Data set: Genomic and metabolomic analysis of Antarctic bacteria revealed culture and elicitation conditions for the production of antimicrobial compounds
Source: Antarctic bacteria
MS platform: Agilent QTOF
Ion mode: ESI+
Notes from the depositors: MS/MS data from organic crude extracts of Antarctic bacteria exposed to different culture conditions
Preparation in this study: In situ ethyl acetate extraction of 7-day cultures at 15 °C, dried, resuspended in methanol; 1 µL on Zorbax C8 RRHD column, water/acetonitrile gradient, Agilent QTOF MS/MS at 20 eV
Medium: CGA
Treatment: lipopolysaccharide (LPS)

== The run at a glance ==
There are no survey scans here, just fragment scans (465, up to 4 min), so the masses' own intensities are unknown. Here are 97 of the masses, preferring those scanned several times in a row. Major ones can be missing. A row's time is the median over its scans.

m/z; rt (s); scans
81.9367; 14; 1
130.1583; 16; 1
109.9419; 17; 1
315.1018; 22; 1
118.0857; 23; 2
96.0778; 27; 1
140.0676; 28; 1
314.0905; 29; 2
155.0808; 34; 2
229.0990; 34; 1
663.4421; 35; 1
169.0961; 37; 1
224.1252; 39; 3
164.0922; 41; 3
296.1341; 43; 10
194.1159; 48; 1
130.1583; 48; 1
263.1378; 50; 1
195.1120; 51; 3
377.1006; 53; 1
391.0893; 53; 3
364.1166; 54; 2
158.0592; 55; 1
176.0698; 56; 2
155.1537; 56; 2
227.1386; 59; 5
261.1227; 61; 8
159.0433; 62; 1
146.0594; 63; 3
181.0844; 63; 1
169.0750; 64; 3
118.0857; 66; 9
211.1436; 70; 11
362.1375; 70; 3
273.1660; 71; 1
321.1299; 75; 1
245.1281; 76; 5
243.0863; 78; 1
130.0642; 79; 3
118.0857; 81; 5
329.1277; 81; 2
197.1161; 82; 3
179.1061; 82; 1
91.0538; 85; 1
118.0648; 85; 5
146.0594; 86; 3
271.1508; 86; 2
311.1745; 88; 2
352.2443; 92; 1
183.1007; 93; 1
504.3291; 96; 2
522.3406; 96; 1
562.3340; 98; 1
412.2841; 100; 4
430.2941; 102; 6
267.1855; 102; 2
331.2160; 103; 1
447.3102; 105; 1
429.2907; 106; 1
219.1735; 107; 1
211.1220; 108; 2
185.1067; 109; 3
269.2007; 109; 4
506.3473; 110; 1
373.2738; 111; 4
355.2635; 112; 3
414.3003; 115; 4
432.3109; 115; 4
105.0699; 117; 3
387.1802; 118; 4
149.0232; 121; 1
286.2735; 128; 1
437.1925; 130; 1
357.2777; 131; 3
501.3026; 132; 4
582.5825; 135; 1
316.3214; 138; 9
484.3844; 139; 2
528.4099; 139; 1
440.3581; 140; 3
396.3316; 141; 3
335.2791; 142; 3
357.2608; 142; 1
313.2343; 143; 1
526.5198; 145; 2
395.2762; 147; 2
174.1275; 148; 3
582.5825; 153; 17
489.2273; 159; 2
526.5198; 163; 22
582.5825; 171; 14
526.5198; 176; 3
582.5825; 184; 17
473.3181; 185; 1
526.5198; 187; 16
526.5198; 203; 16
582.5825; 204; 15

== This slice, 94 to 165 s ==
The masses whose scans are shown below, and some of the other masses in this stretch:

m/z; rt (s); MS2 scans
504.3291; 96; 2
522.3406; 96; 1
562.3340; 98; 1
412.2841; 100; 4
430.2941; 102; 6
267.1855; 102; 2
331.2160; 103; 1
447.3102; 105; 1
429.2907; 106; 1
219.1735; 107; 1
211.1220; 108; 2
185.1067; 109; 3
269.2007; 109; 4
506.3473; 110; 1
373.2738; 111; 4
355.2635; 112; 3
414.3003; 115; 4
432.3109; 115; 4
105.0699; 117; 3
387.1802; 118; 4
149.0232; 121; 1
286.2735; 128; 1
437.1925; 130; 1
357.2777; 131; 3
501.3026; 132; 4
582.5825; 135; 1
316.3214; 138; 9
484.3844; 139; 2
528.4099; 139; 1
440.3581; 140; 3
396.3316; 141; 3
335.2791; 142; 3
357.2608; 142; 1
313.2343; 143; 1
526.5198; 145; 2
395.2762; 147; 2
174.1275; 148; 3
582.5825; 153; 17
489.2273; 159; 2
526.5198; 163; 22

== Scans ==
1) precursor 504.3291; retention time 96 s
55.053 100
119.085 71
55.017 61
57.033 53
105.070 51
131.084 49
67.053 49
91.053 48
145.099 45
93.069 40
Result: Best ion formula, uncertain: C29H46NO6+. Confidence 0.81.
Peak formulas, by exact mass:
131.084: C10H11+
119.085: C9H11+
105.070: C8H9+
93.069: C7H9+
91.053: C7H7+
67.053: C5H7+
57.033: C3H5O+
55.053: C4H7+
55.017: C3H3O+

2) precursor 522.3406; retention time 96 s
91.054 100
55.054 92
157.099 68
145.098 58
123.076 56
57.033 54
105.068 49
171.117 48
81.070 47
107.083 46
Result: Best ion formula, uncertain: C29H48NO7+. Confidence 0.60.
Peak formulas, by exact mass:
171.117: C13H15+
157.099: C12H13+
91.054: C7H7+
81.070: C6H9+
57.033: C3H5O+
55.054: C4H7+

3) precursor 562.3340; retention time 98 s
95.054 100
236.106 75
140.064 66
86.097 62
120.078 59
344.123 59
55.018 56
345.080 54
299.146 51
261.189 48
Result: By mass alone: 86.097 C5H12N+, 55.018 C3H3O+. No formula scored well. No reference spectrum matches.

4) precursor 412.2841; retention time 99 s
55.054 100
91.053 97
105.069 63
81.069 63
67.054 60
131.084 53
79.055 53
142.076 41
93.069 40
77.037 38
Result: Best ion formula, uncertain: C26H38NO3+. Another ion of the same compound would help confirm this. Confidence 0.79.
Peak formulas, by exact mass:
131.084: C10H11+
105.069: C8H9+
93.069: C7H9+
91.053: C7H7+
81.069: C6H9+
79.055: C6H7+
77.037: C6H5+
67.054: C5H7+
55.054: C4H7+

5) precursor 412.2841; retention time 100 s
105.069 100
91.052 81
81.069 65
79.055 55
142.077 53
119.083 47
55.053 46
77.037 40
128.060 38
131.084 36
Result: Best ion formula, uncertain: C26H38NO3+. Another ion of the same compound would help confirm this. Confidence 0.78.
Peak formulas, by exact mass:
131.084: C10H11+
105.069: C8H9+
91.052: C7H7+
81.069: C6H9+
79.055: C6H7+
77.037: C6H5+
55.053: C4H7+

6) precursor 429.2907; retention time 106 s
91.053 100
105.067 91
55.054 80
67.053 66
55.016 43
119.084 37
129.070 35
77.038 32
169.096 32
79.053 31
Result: By mass alone: 129.070 C10H9+, 55.054 C4H7+, 55.016 C3H3O+. No formula scored well. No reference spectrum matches.

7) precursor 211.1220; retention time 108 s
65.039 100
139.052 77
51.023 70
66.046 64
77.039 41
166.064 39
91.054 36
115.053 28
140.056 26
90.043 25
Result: C14H15N2+; most likely C14H14N2 as [M+H]+. No structure assigned. Confidence 0.85.
Possible structures for C14H14N2 [M+H]+ (probability):
N,N-diphenylaziridin-1-amine, c1ccc(N(c2ccccc2)N2CC2)cc1: 0.07
2-ethenyl-1,1-diphenylhydrazine, C=CNN(c1ccccc1)c1ccccc1: 0.05
something else: 0.88
Peak formulas, by exact mass:
166.064: C12H8N+ loss of C2H7N
139.052: C11H7+ loss of C3H8N2
115.053: C9H7+ loss of C5H8N2
91.054: C7H7+
77.039: C6H5+
65.039: C5H5+
51.023: C4H3+

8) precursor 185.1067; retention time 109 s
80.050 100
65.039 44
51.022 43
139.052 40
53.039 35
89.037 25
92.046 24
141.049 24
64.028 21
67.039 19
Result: C12H13N2+; most likely C12H12N2 as [M+H]+. No structure assigned. Confidence 0.96.
Peak formulas, by exact mass:
139.052: C11H7+ loss of CH6N2
89.037: C7H5+ loss of C5H8N2
80.050: C5H6N+
65.039: C5H5+
53.039: C4H5+
51.022: C4H3+

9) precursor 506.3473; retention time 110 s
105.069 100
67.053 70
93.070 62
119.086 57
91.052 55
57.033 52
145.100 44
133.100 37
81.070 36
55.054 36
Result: Best ion formula, uncertain: C29H48NO6+. Confidence 0.51.
Peak formulas, by exact mass:
145.100: C11H13+
133.100: C10H13+
119.086: C9H11+
105.069: C8H9+
93.070: C7H9+
91.052: C7H7+
81.070: C6H9+
67.053: C5H7+
57.033: C3H5O+
55.054: C4H7+

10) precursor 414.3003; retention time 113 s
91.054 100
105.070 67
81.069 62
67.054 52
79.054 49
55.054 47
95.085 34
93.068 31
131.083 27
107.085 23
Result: Composition C26H40NO3+; not identified further. Confidence 0.95.
Peak formulas, by exact mass:
107.085: C8H11+
105.070: C8H9+
95.085: C7H11+
93.068: C7H9+
91.054: C7H7+
81.069: C6H9+
79.054: C6H7+
67.054: C5H7+
55.054: C4H7+

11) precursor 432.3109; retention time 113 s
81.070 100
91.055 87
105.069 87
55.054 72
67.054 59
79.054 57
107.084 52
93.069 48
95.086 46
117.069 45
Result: Composition C26H42NO4+; not identified further. Confidence 0.94.
Peak formulas, by exact mass:
117.069: C9H9+
107.084: C8H11+
105.069: C8H9+
95.086: C7H11+
93.069: C7H9+
91.055: C7H7+
81.070: C6H9+
79.054: C6H7+
67.054: C5H7+
55.054: C4H7+

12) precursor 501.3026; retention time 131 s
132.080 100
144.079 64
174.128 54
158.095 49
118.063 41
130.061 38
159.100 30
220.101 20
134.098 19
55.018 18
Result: By mass alone: 174.128 C12H16N+, 55.018 C3H3O+. No formula scored well. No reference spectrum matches.

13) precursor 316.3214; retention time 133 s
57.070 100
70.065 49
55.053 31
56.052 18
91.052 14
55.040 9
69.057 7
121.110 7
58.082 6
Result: Composition C19H42NO2+; not identified further. Confidence 1.00.
Peak formulas, by exact mass:
70.065: C4H8N+
57.070: C4H9+
55.053: C4H7+

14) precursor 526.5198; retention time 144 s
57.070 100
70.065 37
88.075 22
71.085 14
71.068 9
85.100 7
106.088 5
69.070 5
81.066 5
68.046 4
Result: Composition C33H68NO3+; not identified further. Confidence 0.96.
Peak formulas, by exact mass:
85.100: C6H13+
71.085: C5H11+
69.070: C5H9+
57.070: C4H9+

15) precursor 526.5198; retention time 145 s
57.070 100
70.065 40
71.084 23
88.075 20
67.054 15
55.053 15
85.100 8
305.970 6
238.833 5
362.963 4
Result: Composition C33H68NO3+; not identified further. Confidence 0.96.
Peak formulas, by exact mass:
85.100: C6H13+
67.054: C5H7+
57.070: C4H9+
55.053: C4H7+

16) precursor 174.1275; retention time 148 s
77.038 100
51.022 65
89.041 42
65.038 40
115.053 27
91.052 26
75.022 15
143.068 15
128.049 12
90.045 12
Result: Composition C12H16N+; not identified further. Confidence 1.00.
Peak formulas, by exact mass:
115.053: C9H7+ loss of C3H9N
77.038: C6H5+ loss of C6H11N
65.038: C5H5+
51.022: C4H3+

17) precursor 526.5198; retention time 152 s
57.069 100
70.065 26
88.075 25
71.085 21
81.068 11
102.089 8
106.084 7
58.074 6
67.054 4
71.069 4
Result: Composition C33H68NO3+; not identified further. Confidence 0.96.
Peak formulas, by exact mass:
81.068: C6H9+
71.085: C5H11+
67.054: C5H7+
57.069: C4H9+

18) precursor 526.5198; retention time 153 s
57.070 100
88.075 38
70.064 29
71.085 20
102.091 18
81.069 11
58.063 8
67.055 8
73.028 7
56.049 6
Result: Composition C33H68NO3+; not identified further. Confidence 0.96.
Peak formulas, by exact mass:
81.069: C6H9+
73.028: C3H5O2+
71.085: C5H11+
67.055: C5H7+
57.070: C4H9+

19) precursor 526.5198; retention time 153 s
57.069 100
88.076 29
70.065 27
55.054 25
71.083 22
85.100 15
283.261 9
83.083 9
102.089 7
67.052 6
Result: Composition C33H68NO3+; not identified further. Confidence 0.96.
Peak formulas, by exact mass:
283.261: C18H35O2+
85.100: C6H13+
57.069: C4H9+
55.054: C4H7+

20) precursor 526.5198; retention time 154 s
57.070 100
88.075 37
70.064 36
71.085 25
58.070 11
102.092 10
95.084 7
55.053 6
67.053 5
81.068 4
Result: Composition C33H68NO3+; not identified further. Confidence 0.96.
Peak formulas, by exact mass:
95.084: C7H11+
71.085: C5H11+
67.053: C5H7+
57.070: C4H9+
55.053: C4H7+

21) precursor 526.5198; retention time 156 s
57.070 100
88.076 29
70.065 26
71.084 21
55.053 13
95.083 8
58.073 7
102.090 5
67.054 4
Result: Composition C33H68NO3+; not identified further. Confidence 0.96.
Peak formulas, by exact mass:
71.084: C5H11+
67.054: C5H7+
57.070: C4H9+
55.053: C4H7+

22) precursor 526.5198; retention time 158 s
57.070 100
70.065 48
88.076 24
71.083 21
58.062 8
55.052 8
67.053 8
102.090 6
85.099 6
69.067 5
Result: Composition C33H68NO3+; not identified further. Confidence 0.96.
Peak formulas, by exact mass:
67.053: C5H7+
57.070: C4H9+

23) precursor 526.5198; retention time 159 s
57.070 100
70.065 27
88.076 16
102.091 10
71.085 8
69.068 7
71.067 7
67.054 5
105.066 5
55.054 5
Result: Composition C33H68NO3+; not identified further. Confidence 0.96.
Peak formulas, by exact mass:
71.085: C5H11+
69.068: C5H9+
67.054: C5H7+
57.070: C4H9+
55.054: C4H7+

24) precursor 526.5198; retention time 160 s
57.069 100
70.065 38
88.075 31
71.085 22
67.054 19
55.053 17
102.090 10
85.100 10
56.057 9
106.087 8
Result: Composition C33H68NO3+; not identified further. Confidence 0.96.
Peak formulas, by exact mass:
85.100: C6H13+
71.085: C5H11+
67.054: C5H7+
57.069: C4H9+
55.053: C4H7+

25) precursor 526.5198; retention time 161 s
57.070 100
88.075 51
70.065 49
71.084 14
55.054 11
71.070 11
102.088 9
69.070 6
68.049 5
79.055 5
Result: Composition C33H68NO3+; not identified further. Confidence 0.96.
Peak formulas, by exact mass:
79.055: C6H7+
71.084: C5H11+
69.070: C5H9+
57.070: C4H9+
55.054: C4H7+

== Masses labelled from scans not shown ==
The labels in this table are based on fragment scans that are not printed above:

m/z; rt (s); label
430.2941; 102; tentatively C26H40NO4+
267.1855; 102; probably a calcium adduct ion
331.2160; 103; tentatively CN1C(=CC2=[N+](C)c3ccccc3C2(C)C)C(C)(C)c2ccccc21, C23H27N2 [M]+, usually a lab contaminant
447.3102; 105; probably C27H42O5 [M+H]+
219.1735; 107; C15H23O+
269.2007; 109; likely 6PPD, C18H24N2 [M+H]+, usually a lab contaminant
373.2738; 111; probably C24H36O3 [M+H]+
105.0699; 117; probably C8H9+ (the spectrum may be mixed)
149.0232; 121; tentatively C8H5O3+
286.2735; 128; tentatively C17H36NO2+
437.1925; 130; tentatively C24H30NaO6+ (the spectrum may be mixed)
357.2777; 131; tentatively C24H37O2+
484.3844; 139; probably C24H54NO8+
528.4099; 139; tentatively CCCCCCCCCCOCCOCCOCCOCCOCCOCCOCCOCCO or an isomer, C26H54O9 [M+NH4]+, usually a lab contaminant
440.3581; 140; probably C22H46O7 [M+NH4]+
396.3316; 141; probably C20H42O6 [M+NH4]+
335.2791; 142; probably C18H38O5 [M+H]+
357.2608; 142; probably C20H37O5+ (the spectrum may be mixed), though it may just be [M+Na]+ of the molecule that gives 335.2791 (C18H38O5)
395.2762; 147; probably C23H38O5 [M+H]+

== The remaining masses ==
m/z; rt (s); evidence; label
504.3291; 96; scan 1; tentatively C29H46NO6+
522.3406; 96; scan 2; tentatively C29H48NO7+
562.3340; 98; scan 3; no label
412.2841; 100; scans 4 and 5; tentatively C26H38NO3+
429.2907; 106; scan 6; no label
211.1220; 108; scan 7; probably C14H14N2 [M+H]+
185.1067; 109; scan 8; probably C12H12N2 [M+H]+
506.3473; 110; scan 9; tentatively C29H48NO6+
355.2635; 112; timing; probably [M+H-H2O]+ of the molecule that gives 373.2738 (C24H36O3)
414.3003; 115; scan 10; C26H40NO3+
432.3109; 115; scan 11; C26H42NO4+
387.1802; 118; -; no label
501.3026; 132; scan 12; no label
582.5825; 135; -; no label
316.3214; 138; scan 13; C19H42NO2+
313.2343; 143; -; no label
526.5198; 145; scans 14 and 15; C33H68NO3+
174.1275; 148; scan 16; C12H16N+
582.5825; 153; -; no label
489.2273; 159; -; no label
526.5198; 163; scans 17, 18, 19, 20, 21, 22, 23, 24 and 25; C33H68NO3+

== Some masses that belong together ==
- At 111 s, 2 masses probably come from one molecule, C24H36O3: 373.2738 [M+H]+ and 355.2635 [M+H-H2O]+.